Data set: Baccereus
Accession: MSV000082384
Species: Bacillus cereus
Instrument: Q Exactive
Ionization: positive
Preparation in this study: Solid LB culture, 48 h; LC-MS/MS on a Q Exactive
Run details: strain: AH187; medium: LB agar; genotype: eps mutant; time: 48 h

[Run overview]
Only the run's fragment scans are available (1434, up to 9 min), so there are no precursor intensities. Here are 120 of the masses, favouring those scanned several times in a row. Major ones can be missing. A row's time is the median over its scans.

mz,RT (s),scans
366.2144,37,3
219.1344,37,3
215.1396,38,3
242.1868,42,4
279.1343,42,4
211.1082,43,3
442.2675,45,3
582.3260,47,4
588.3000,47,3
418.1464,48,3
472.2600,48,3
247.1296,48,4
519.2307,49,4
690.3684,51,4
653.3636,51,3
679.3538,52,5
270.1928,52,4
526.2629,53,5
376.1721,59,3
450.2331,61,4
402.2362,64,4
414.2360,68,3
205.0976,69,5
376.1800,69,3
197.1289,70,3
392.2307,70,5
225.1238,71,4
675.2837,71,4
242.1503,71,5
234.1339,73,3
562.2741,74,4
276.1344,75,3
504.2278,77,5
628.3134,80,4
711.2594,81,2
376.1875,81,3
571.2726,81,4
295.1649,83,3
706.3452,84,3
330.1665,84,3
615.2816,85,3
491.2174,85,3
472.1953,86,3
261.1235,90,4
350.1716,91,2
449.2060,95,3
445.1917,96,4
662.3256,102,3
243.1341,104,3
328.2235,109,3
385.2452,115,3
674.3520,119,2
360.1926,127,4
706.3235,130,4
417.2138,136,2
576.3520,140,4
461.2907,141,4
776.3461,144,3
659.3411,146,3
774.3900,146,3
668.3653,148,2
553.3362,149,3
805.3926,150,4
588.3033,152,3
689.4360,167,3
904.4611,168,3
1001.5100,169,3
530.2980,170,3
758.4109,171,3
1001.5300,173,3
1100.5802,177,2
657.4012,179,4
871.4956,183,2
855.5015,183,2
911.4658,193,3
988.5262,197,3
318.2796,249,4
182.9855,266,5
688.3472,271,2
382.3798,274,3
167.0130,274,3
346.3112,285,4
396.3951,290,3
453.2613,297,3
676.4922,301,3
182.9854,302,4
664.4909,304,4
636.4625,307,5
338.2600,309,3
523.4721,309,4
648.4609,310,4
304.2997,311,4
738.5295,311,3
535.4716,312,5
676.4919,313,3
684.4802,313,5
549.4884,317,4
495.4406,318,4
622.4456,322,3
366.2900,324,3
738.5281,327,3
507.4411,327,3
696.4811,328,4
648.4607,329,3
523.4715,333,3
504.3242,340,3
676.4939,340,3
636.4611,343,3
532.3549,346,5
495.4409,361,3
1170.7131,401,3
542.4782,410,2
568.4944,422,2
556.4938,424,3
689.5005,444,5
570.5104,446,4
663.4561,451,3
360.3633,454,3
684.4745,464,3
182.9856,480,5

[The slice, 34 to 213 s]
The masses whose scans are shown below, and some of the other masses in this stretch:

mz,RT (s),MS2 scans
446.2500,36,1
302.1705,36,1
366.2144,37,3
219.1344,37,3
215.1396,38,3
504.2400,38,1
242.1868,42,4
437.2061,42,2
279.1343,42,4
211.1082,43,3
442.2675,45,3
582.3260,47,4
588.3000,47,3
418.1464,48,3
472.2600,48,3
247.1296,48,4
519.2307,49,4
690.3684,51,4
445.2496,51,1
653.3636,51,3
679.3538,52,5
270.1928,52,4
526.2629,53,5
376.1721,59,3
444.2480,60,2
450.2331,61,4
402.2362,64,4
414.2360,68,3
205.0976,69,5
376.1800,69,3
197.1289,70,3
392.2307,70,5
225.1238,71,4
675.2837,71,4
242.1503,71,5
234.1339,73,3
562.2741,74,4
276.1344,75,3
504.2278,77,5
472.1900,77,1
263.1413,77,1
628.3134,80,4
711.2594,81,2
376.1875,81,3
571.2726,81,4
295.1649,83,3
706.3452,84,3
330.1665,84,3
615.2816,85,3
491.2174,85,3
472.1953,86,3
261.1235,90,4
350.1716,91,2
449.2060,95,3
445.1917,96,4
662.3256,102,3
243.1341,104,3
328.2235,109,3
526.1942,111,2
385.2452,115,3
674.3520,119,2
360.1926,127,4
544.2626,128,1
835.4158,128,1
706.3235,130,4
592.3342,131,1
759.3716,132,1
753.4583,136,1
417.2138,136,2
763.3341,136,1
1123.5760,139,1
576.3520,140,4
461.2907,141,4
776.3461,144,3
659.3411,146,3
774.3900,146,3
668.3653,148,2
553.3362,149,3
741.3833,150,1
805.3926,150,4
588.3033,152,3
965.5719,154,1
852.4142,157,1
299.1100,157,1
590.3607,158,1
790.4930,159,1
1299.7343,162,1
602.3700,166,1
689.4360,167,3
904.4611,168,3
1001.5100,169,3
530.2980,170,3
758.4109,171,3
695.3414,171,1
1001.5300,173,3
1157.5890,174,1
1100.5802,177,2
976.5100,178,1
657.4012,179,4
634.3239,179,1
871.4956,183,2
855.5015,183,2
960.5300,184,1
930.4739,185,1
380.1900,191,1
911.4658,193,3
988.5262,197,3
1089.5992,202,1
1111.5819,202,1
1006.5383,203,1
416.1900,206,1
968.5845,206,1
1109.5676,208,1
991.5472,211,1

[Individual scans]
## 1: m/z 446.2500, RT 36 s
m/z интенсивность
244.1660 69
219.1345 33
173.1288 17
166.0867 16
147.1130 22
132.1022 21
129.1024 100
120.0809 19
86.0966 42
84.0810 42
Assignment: By mass alone: 173.1288 C8H17N2O2+, 147.1130 C6H15N2O2+, 132.1022 C6H14NO2+, 129.1024 C6H13N2O+, 120.0809 C8H10N+, 86.0966 C5H12N+, 84.0810 C5H10N+. Commonly read as 120.0809 (phenylalanine immonium), 86.0966 (leucine or isoleucine immonium), 84.0810 (lysine or pipecolate immonium), though other structures fit. Candidate ion formulas, none certain: C20H36N3O8+ 0.32.

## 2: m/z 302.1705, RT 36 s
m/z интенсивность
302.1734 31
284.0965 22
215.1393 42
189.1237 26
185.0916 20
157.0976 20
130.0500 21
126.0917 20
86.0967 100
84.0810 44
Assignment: Candidate ion formulas, none certain: C13H24N3O5+ 0.69. The first would be C13H23N3O5 as [M+H]+. Under C13H24N3O5+: assigned ions: 215.1393 C10H19N2O3+, 189.1237 C8H17N2O3+, 185.0916 C8H13N2O3+, 157.0976 C7H13N2O2+, 130.0500 C5H8NO3+, 126.0917 C7H12NO+, 86.0967 C5H12N+, 84.0810 C5H10N+.

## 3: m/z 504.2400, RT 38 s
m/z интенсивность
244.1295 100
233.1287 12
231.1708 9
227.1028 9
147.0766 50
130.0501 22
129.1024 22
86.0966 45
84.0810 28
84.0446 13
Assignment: By mass alone: 147.0766 C5H11N2O3+, 130.0501 C5H8NO3+, 129.1024 C6H13N2O+, 86.0966 C5H12N+, 84.0810 C5H10N+, 84.0446 C4H6NO+. Commonly read as 86.0966 (leucine or isoleucine immonium), 84.0810 (lysine or pipecolate immonium), though other structures fit. Candidate ion formulas, none certain: C18H38N3O13+ 0.38.

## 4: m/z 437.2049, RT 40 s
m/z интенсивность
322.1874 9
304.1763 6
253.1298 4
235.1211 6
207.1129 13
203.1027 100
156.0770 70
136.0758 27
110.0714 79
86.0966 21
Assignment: C20H29N4O7+; most likely C20H28N4O7 as [M+H]+. No structure assigned. Estimated probability 0.85. Class: Polypeptides. This scan alone may not settle the call.
Fragment ions:
304.1763 = C14H26NO6+
207.1129 = C11H15N2O2+
203.1027 = C8H15N2O4+
156.0770 = C6H10N3O2+
136.0758 = C8H10NO+
110.0714 = C5H8N3+
86.0966 = C5H12N+
Ranked candidates for C20H28N4O7 [M+H]+:
12% CC(NC(=O)C(N)Cc1ccc(O)cc1)C(=O)N1CCCC1C(=O)NC(CO)C(=O)O (in silico)
3% CC(N)C(=O)NC(Cc1ccc(O)cc1)C(=O)N1CCCC1C(=O)NC(CO)C(=O)O (in silico)
85% not listed

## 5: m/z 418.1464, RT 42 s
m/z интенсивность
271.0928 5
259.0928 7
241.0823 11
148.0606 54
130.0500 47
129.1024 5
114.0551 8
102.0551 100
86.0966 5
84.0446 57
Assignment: C16H24N3O10+; most likely C16H23N3O10 as [M+H]+. No structure assigned. Estimated probability 0.80.
Fragment ions:
271.0928 = C11H15N2O6+
259.0928 = C10H15N2O6+
241.0823 = C10H13N2O5+
148.0606 = C5H10NO4+
130.0500 = C5H8NO3+
129.1024 = C6H13N2O+
114.0551 = C5H8NO2+
102.0551 = C4H8NO2+
86.0966 = C5H12N+
84.0446 = C4H6NO+

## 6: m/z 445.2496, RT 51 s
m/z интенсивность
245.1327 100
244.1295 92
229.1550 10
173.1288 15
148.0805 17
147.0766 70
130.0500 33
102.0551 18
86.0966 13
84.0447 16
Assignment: By mass alone: 173.1288 C8H17N2O2+, 147.0766 C5H11N2O3+, 130.0500 C5H8NO3+, 102.0551 C4H8NO2+, 86.0966 C5H12N+, 84.0447 C4H6NO+. Commonly read as 84.0447 (glutamate or glutamine fragment), though other structures fit.

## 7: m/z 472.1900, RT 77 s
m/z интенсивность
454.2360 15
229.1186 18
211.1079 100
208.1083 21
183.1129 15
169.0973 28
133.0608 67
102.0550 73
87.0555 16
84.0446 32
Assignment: By mass alone: 102.0550 C4H8NO2+, 87.0555 C3H7N2O+, 84.0446 C4H6NO+. Commonly read as 84.0446 (glutamate or glutamine fragment), though other structures fit. Candidate ion formulas, none certain: C24H30N3O5S+ 0.09.

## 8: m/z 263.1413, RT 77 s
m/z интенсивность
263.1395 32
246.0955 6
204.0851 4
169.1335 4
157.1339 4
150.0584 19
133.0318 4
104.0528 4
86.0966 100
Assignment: C11H23N2O3S+; most likely C11H22N2O3S as [M+H]+. No structure assigned. This scan alone may not settle the call. Estimated probability 0.73.
Fragment ions:
150.0584 = C5H12NO2S+
104.0528 = C4H10NS+
86.0966 = C5H12N+
Ranked candidates for C11H22N2O3S [M+H]+:
12% Leu-met, CSCCC(NC(=O)C(N)CC(C)C)C(=O)O
5% H-Ile-Met-OH, CCC(C)C(N)C(=O)NC(CCSC)C(=O)O
83% not listed

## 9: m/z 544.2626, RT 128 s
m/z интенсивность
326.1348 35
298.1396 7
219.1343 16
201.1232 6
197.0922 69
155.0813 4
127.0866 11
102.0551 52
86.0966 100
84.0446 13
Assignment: C23H38N5O10+; most likely C23H37N5O10 as [M+H]+. No structure assigned. Estimated probability 0.71.
Fragment ions:
326.1348 = C14H20N3O6+
298.1396 = C13H20N3O5+
219.1343 = C9H19N2O4+
201.1232 = C9H17N2O3+
197.0922 = C9H13N2O3+
155.0813 = C7H11N2O2+
127.0866 = C6H11N2O+
102.0551 = C4H8NO2+
86.0966 = C5H12N+
84.0446 = C4H6NO+

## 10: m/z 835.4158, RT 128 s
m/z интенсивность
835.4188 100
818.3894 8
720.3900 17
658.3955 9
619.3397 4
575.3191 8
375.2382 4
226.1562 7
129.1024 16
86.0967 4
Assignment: C36H60N8NaO13+; most likely C36H60N8O13 as [M+Na]+. No structure assigned. Another ion of the same compound would help confirm this. Estimated probability 0.84.
Fragment ions:
835.4188 = precursor
818.3894 = C36H57N7NaO13+
129.1024 = C6H13N2O+
86.0967 = C5H12N+

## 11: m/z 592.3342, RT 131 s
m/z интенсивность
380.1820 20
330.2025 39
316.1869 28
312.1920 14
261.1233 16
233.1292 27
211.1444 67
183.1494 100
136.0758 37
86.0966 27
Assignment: By mass alone: 136.0758 C8H10NO+, 86.0966 C5H12N+. Commonly read as 136.0758 (tyrosine immonium), 86.0966 (leucine or isoleucine immonium), though other structures fit.

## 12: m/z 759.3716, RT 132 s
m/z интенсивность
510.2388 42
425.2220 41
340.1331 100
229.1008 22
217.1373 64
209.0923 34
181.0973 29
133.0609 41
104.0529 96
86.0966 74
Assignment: Ion formula probably C32H55N8O11S+. Estimated probability 0.64.
Fragment ions:
217.1373 = C10H21N2OS+
133.0609 = C4H9N2O3+
104.0529 = C4H10NS+
86.0966 = C5H12N+
Ranked candidates for C32H54N8O11S [M+H]+:
16% CSCCC(NC(=O)C1CCCN1C(=O)C(N)CCC(=O)O)C(=O)NC(CC(C)C)C(=O)NCC(=O)NC(C(=O)NC(CC(N)=O)C(=O)O)C(C)C (in silico)
84% not listed

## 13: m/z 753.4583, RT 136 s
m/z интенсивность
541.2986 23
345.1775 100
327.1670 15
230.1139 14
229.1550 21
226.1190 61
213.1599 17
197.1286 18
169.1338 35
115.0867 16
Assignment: By mass alone: 169.1338 C9H17N2O+, 115.0867 C5H11N2O+.

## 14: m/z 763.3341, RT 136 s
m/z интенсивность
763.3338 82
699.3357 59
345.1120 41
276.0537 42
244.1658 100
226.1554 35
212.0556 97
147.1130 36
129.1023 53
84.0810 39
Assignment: Ion formula probably C35H51N6O11S+. Estimated probability 0.67.
Fragment ions:
763.3338 = precursor
276.0537 = C10H14NO6S+
244.1658 = C11H22N3O3+
226.1554 = C11H20N3O2+
212.0556 = C9H10NO5+
147.1130 = C6H15N2O2+
129.1023 = C6H13N2O+
84.0810 = C5H10N+

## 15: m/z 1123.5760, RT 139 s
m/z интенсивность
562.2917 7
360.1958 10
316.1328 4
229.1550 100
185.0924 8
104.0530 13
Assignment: Ion formula probably C48H87N10O16S2+. Estimated probability 0.72.
Fragment ions:
229.1550 = C11H21N2O3+
104.0530 = C4H10NS+

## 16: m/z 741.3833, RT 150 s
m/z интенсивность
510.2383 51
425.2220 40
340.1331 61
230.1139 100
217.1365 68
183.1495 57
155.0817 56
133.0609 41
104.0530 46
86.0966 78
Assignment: By mass alone: 155.0817 C7H11N2O2+, 86.0966 C5H12N+. Commonly read as 86.0966 (leucine or isoleucine immonium), though other structures fit.

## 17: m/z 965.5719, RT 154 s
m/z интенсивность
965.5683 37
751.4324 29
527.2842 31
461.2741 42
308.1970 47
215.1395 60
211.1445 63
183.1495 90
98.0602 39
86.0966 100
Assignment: Ion formula probably C45H77N10O13+. Estimated probability 0.51.
Fragment ions:
965.5683 = precursor
308.1970 = C16H26N3O3+
215.1395 = C10H19N2O3+
211.1445 = C11H19N2O2+
183.1495 = C10H19N2O+
98.0602 = C5H8NO+
86.0966 = C5H12N+

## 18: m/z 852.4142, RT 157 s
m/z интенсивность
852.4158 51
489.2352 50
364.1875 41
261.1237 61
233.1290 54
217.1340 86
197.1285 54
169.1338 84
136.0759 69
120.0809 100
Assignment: By mass alone: 169.1338 C9H17N2O+, 136.0759 C8H10NO+, 120.0809 C8H10N+. Commonly read as 136.0759 (tyrosine immonium), 120.0809 (phenylalanine immonium), though other structures fit.

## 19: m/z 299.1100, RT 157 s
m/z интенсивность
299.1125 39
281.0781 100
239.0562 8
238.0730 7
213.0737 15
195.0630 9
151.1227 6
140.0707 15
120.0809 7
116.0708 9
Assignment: Ion formula probably C12H20NaO7+. Another ion of the same compound would help confirm this.

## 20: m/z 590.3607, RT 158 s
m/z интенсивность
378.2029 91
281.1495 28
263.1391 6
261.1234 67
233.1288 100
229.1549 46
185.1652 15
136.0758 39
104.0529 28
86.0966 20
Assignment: By mass alone: 136.0758 C8H10NO+, 86.0966 C5H12N+. Commonly read as 136.0758 (tyrosine immonium), 86.0966 (leucine or isoleucine immonium), though other structures fit.

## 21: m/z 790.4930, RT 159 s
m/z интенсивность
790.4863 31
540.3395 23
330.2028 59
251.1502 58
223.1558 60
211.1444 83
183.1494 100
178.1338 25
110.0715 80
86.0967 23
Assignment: By mass alone: 110.0715 C5H8N3+, 86.0967 C5H12N+. Commonly read as 110.0715 (histidine immonium), 86.0967 (leucine or isoleucine immonium), though other structures fit.

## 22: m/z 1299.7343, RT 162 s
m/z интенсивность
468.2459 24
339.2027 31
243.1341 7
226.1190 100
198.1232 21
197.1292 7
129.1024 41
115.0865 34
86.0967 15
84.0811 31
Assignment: By mass alone: 129.1024 C6H13N2O+, 115.0865 C5H11N2O+, 86.0967 C5H12N+, 84.0811 C5H10N+. Commonly read as 84.0811 (lysine or pipecolate immonium), though other structures fit.

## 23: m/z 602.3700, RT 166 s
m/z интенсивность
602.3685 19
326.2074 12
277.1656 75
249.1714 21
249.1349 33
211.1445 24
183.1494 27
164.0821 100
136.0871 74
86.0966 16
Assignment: By mass alone: 136.0871 C7H10N3+, 86.0966 C5H12N+. Commonly read as 86.0966 (leucine or isoleucine immonium), though other structures fit.

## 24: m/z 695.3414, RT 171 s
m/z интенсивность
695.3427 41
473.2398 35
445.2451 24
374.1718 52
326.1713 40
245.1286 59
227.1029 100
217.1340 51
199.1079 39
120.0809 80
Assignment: C35H47N6O9+; most likely C35H46N6O9 as [M+H]+. No structure assigned. Estimated probability 0.88. Class: Polypeptides.
Fragment ions:
695.3427 = precursor
473.2398 = C24H33N4O6+
374.1718 = C19H24N3O5+
326.1713 = C15H24N3O5+
245.1286 = C14H17N2O2+
227.1029 = C10H15N2O4+
217.1340 = C13H17N2O+
199.1079 = C9H15N2O3+
120.0809 = C8H10N+
Ranked candidates for C35H46N6O9 [M+H]+:
20% CC(C)C(NC(=O)C(CCC(=O)O)NC(=O)C1CCCN1C(=O)C(N)Cc1ccccc1)C(=O)NC(Cc1ccccc1)C(=O)NCC(=O)O (in silico)
80% not listed

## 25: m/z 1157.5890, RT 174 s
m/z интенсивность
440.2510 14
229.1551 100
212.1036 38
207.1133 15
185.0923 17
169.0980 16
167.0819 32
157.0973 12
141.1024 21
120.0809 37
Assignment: By mass alone: 167.0819 C8H11N2O2+, 157.0973 C7H13N2O2+, 141.1024 C7H13N2O+, 120.0809 C8H10N+. Commonly read as 120.0809 (phenylalanine immonium), though other structures fit.

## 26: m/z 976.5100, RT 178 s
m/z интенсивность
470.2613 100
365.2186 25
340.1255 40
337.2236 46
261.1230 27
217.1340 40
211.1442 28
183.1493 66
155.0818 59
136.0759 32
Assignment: Ion formula probably C49H70N9O12+. Estimated probability 0.59.
Fragment ions:
261.1230 = C14H17N2O3+
217.1340 = C13H17N2O+
211.1442 = C11H19N2O2+
183.1493 = C10H19N2O+
155.0818 = C7H11N2O2+
136.0759 = C8H10NO+

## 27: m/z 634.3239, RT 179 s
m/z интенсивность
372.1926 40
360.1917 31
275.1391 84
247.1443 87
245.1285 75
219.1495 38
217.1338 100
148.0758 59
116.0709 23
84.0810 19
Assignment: By mass alone: 116.0709 C5H10NO2+, 84.0810 C5H10N+. Commonly read as 84.0810 (lysine or pipecolate immonium), though other structures fit.

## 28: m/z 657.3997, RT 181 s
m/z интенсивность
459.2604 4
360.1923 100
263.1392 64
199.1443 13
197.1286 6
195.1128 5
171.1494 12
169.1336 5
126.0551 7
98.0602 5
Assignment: [M+H]+ of C34H52N6O7; probably CC(C)C(N)C(=O)NC(C(=O)NC(C(=O)N1CCCC1C(=O)N1CCCC1C(=O)NC(Cc1ccccc1)C(=O)O)C(C)C)C(C)C or a near isomer. Estimated probability 0.72. Class: Polypeptides.
Fragment ions:
459.2604 = C24H35N4O5+
360.1923 = C19H26N3O4+
263.1392 = C14H19N2O3+
199.1443 = C10H19N2O2+
197.1286 = C10H17N2O2+
195.1128 = C10H15N2O2+
171.1494 = C9H19N2O+
169.1336 = C9H17N2O+
126.0551 = C6H8NO2+
98.0602 = C5H8NO+

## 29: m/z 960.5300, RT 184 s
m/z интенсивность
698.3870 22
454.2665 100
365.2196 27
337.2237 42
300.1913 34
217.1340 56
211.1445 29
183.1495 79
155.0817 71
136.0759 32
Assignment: By mass alone: 155.0817 C7H11N2O2+, 136.0759 C8H10NO+. Commonly read as 136.0759 (tyrosine immonium), though other structures fit.

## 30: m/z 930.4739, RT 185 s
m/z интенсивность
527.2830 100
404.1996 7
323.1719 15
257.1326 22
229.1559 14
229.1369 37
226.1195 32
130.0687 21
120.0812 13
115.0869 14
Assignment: By mass alone: 120.0812 C8H10N+, 115.0869 C5H11N2O+.

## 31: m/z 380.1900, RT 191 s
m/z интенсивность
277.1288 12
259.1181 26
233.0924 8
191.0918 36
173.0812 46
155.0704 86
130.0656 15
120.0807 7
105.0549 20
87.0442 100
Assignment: [M+NH4]+ of C16H26O9, probably CC(O)CC(=O)OC(C)CC(=O)OC(C)CC(=O)OC(C)CC(=O)O. Estimated probability 0.70. Class: Carboxylic acids and derivatives.
Fragment ions:
277.1288 = C12H21O7+
259.1181 = C12H19O6+
191.0918 = C8H15O5+
173.0812 = C8H13O4+
155.0704 = C8H11O3+
105.0549 = C4H9O3+
87.0442 = C4H7O2+
Ranked candidates for C16H26O9 [M+NH4]+:
70% CC(O)CC(=O)OC(C)CC(=O)OC(C)CC(=O)OC(C)CC(=O)O
30% not listed

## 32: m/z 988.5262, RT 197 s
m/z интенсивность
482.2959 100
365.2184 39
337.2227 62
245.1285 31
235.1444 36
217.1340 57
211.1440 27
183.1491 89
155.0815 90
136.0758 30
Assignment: No annotation.

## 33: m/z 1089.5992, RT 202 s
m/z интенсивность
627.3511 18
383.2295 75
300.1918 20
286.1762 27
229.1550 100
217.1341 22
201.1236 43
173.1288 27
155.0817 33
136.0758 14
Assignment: [M+H]+ of C55H80N10O13; a weak lead is CCC(C)C(NC(=O)C1CCCN1C(=O)CNC(=O)C1CCCN1C(=O)C(Cc1ccccc1)NC(=O)C1CCCN1C(=O)C(Cc1ccc(O)cc1)NC(=O)C(NC(=O)C(CC(C)C)NC(=O)C(N)CO)C(C)C)C(=O)O or something close to it. Estimated probability 0.51.
Fragment ions:
300.1918 = C14H26N3O4+
286.1762 = C13H24N3O4+
229.1550 = C11H21N2O3+
217.1341 = C13H17N2O+
201.1236 = C9H17N2O3+
173.1288 = C8H17N2O2+
155.0817 = C7H11N2O2+
136.0758 = C8H10NO+

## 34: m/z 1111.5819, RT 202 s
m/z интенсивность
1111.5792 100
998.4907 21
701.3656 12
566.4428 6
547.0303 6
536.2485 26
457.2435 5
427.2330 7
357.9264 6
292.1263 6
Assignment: Elutes with scan 33, and together they fit one molecule, C55H80N10O13, as [M+H]+ there and [M+Na]+ here. The ion is then C55H80N10NaO13+.

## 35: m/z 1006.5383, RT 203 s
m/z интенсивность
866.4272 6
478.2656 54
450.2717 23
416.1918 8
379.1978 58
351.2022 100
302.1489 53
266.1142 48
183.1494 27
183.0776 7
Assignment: C49H77KN9O11+; most likely C49H77N9O11 as [M+K]+. No structure assigned. Another ion of the same compound would help confirm this. Estimated probability 0.80.
Fragment ions:
183.1494 = C10H19N2O+

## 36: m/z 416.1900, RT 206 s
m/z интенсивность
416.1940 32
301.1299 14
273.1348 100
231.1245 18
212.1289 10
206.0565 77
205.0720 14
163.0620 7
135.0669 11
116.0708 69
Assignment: Ion formula probably C17H31NNaO9+. Another ion of the same compound would help confirm this. Estimated probability 0.61.
Fragment ions:
416.1940 = precursor
301.1299 = C14H21O7+
273.1348 = C13H21O6+
231.1245 = C14H17NO2+•
212.1289 = C11H18NO3+
116.0708 = C5H10NO2+

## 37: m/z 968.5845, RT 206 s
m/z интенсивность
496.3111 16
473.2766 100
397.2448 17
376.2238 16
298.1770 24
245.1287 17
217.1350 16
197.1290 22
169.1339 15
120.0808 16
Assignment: Appears at about the same time as scan 35, and the two masses fit one molecule, C49H77N9O11, as [M+K]+ there and [M+H]+ here. [M+H]+ of C49H77N9O11; a weak lead is CC(C)CC(NC(=O)C(Cc1ccccc1)NC(=O)C1CCCN1C(=O)C1CCCN1C(=O)C(NC(=O)C(NC(=O)C(NC(=O)C1CCCN1C(=O)C(N)C(C)O)C(C)C)C(C)C)C(C)C)C(=O)O or something close to it. Estimated probability 0.50. Class: Polypeptides.
Fragment ions:
245.1287 = C14H17N2O2+
197.1290 = C10H17N2O2+
169.1339 = C9H17N2O+
120.0808 = C8H10N+
Ranked candidates for C49H77N9O11 [M+H]+:
29% CC(C)CC(NC(=O)C(Cc1ccccc1)NC(=O)C1CCCN1C(=O)C1CCCN1C(=O)C(NC(=O)C(NC(=O)C(NC(=O)C1CCCN1C(=O)C(N)C(C)O)C(C)C)C(C)C)C(C)C)C(=O)O
71% not listed

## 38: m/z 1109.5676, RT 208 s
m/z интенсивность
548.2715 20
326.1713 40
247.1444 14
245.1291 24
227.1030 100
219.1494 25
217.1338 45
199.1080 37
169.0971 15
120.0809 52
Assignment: [M+H]+ of C57H76N10O13; a weak lead is CC(NC(=O)C(NC(=O)C(N)Cc1ccccc1)C(C)C)C(=O)N1CCCC1C(=O)NC(Cc1ccccc1)C(=O)N1CCCC1C(=O)NC(CCC(=O)O)C(=O)NC(C(=O)NC(Cc1ccccc1)C(=O)NCC(=O)O)C(C)C or something close to it. Estimated probability 0.52. Class: Polypeptides.
Fragment ions:
247.1444 = C14H19N2O2+
245.1291 = C14H17N2O2+
227.1030 = C10H15N2O4+
219.1494 = C13H19N2O+
217.1338 = C13H17N2O+
199.1080 = C9H15N2O3+
169.0971 = C8H13N2O2+
120.0809 = C8H10N+

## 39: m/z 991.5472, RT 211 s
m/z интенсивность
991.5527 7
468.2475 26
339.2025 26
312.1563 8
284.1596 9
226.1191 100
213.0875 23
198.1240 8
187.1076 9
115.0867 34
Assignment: By mass alone: 115.0867 C5H11N2O+.

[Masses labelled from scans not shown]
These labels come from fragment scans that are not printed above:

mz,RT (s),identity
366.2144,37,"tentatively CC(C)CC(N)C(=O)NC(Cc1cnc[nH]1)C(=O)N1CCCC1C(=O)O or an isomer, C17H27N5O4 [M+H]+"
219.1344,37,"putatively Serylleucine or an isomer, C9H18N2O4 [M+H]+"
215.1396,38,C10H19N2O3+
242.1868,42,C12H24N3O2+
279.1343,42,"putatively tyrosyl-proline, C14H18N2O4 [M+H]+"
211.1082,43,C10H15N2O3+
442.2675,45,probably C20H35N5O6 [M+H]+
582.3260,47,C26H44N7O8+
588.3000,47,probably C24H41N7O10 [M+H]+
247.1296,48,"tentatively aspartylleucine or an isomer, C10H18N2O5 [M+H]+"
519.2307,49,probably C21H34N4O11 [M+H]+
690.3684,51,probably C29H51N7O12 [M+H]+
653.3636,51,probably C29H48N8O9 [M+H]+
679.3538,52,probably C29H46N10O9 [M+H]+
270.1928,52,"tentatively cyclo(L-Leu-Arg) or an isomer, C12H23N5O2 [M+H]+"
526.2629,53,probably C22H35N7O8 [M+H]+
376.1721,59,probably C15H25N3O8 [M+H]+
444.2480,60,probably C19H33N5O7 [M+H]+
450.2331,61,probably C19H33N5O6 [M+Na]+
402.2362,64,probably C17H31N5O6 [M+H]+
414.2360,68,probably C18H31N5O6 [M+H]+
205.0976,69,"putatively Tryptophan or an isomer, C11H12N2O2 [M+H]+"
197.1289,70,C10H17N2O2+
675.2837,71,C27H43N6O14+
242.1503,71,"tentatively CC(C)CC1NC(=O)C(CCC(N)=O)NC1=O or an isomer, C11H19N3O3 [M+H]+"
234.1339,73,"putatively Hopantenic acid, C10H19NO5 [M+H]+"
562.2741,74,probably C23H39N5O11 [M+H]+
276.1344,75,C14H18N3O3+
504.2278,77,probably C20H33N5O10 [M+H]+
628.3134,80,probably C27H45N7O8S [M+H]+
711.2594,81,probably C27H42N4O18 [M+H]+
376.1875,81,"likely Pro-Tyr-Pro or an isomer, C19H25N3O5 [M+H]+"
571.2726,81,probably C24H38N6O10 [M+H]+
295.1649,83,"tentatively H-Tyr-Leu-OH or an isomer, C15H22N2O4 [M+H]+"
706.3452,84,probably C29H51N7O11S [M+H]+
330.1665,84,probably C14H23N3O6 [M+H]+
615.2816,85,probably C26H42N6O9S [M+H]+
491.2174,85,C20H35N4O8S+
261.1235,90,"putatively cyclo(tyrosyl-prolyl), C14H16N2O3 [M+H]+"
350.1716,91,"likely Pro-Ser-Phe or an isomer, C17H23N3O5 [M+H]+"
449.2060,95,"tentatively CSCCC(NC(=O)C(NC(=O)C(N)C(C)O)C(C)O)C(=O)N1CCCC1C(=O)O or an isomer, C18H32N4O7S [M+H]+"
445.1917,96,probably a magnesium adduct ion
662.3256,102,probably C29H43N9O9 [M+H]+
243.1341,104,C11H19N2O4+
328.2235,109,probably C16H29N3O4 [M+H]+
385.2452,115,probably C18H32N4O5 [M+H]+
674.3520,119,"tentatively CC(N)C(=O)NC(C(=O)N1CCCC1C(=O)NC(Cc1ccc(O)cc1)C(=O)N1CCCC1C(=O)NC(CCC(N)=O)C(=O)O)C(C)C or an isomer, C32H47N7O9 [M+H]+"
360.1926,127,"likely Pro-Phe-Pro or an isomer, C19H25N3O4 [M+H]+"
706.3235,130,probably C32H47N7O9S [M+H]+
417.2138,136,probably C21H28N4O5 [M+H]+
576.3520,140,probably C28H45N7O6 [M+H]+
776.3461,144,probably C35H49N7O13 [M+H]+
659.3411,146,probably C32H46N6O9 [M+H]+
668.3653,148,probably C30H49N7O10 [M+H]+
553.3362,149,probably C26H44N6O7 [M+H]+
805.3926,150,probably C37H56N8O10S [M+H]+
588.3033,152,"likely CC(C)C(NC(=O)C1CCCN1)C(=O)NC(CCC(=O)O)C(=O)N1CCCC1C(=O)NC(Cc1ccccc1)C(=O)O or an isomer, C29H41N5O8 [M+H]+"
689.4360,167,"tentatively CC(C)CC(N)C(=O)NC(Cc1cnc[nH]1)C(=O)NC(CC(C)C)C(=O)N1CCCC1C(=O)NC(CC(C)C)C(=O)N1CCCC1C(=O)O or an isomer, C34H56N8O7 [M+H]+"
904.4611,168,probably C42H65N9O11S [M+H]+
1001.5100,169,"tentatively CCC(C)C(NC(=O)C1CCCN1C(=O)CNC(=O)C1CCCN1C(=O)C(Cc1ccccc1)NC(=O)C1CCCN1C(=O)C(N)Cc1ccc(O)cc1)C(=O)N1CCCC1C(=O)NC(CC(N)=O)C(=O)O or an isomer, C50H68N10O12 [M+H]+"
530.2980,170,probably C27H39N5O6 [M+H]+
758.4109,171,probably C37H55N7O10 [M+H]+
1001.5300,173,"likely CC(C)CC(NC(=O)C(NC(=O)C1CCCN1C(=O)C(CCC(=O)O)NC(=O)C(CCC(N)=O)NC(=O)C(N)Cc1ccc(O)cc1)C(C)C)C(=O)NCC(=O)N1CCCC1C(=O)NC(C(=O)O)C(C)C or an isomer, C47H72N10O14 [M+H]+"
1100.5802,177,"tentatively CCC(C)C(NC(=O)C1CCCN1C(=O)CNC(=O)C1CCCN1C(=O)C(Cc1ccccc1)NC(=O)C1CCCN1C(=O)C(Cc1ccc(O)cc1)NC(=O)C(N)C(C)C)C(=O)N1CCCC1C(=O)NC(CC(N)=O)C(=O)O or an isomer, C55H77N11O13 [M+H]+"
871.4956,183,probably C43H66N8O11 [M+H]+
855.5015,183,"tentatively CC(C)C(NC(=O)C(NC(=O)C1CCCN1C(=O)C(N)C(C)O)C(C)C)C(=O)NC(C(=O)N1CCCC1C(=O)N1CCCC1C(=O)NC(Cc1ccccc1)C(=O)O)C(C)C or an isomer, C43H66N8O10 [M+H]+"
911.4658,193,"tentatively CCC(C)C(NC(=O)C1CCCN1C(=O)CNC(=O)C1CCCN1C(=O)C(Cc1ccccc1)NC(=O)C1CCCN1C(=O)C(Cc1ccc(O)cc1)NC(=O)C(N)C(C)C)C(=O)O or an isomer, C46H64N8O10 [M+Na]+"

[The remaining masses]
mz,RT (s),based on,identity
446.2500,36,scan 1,unknown
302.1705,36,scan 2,unknown
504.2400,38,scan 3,unknown
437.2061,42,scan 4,probably C20H28N4O7 [M+H]+
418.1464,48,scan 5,probably C16H23N3O10 [M+H]+
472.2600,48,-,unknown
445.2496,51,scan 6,unknown
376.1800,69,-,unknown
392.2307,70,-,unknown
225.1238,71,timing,probably [M+H-NH3]+ of the molecule that gives 242.1503 (tentatively CC(C)CC1NC(=O)C(CCC(N)=O)NC1=O or an isomer)
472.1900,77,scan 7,unknown
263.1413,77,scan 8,probably C11H22N2O3S [M+H]+
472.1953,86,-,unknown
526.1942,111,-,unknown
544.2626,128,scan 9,probably C23H37N5O10 [M+H]+
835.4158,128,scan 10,probably C36H60N8O13 [M+Na]+
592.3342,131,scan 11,unknown
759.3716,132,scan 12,tentatively C32H55N8O11S+
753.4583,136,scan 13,unknown
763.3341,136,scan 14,tentatively C35H51N6O11S+
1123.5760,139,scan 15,tentatively C48H87N10O16S2+
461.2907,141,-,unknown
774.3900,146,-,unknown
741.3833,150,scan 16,unknown
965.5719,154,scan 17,tentatively C45H77N10O13+
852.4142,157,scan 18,unknown
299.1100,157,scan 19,tentatively C12H20NaO7+
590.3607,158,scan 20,unknown
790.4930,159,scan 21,unknown
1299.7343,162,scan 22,unknown
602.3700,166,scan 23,unknown
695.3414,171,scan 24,probably C35H46N6O9 [M+H]+
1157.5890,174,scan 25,unknown
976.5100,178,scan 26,tentatively C49H70N9O12+
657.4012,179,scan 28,"likely CC(C)C(N)C(=O)NC(C(=O)NC(C(=O)N1CCCC1C(=O)N1CCCC1C(=O)NC(Cc1ccccc1)C(=O)O)C(C)C)C(C)C or an isomer, C34H52N6O7 [M+H]+"
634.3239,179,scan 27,unknown
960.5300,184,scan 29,unknown
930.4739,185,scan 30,unknown
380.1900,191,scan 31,"likely CC(O)CC(=O)OC(C)CC(=O)OC(C)CC(=O)OC(C)CC(=O)O, C16H26O9 [M+NH4]+"
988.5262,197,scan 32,unknown
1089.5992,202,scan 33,"tentatively CCC(C)C(NC(=O)C1CCCN1C(=O)CNC(=O)C1CCCN1C(=O)C(Cc1ccccc1)NC(=O)C1CCCN1C(=O)C(Cc1ccc(O)cc1)NC(=O)C(NC(=O)C(CC(C)C)NC(=O)C(N)CO)C(C)C)C(=O)O or an isomer, C55H80N10O13 [M+H]+"
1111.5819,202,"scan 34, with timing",probably [M+Na]+ of the molecule that gives 1089.5992 (C55H80N10O13)
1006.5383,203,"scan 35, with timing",probably [M+K]+ of the molecule that gives 968.5845 (C49H77N9O11)
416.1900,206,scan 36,tentatively C17H31NNaO9+
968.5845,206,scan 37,"tentatively CC(C)CC(NC(=O)C(Cc1ccccc1)NC(=O)C1CCCN1C(=O)C1CCCN1C(=O)C(NC(=O)C(NC(=O)C(NC(=O)C1CCCN1C(=O)C(N)C(C)O)C(C)C)C(C)C)C(C)C)C(=O)O or an isomer, C49H77N9O11 [M+H]+"
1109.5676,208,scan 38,"tentatively CC(NC(=O)C(NC(=O)C(N)Cc1ccccc1)C(C)C)C(=O)N1CCCC1C(=O)NC(Cc1ccccc1)C(=O)N1CCCC1C(=O)NC(CCC(=O)O)C(=O)NC(C(=O)NC(Cc1ccccc1)C(=O)NCC(=O)O)C(C)C or an isomer, C57H76N10O13 [M+H]+"
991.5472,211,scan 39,unknown

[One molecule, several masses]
- At 71 s, 2 masses probably come from one molecule, tentatively CC(C)CC1NC(=O)C(CCC(N)=O)NC1=O or an isomer (C11H19N3O3): 242.1503 [M+H]+ and 225.1238 [M+H-NH3]+.
- At 202 s, 2 masses probably come from one molecule, tentatively CCC(C)C(NC(=O)C1CCCN1C(=O)CNC(=O)C1CCCN1C(=O)C(Cc1ccccc1)NC(=O)C1CCCN1C(=O)C(Cc1ccc(O)cc1)NC(=O)C(NC(=O)C(CC(C)C)NC(=O)C(N)CO)C(C)C)C(=O)O or an isomer (C55H80N10O13): 1089.5992 [M+H]+ and 1111.5819 [M+Na]+.
- At 206 s, 2 masses probably come from one molecule, tentatively CC(C)CC(NC(=O)C(Cc1ccccc1)NC(=O)C1CCCN1C(=O)C1CCCN1C(=O)C(NC(=O)C(NC(=O)C(NC(=O)C1CCCN1C(=O)C(N)C(C)O)C(C)C)C(C)C)C(C)C)C(=O)O or an isomer (C49H77N9O11): 968.5845 [M+H]+ and 1006.5383 [M+K]+.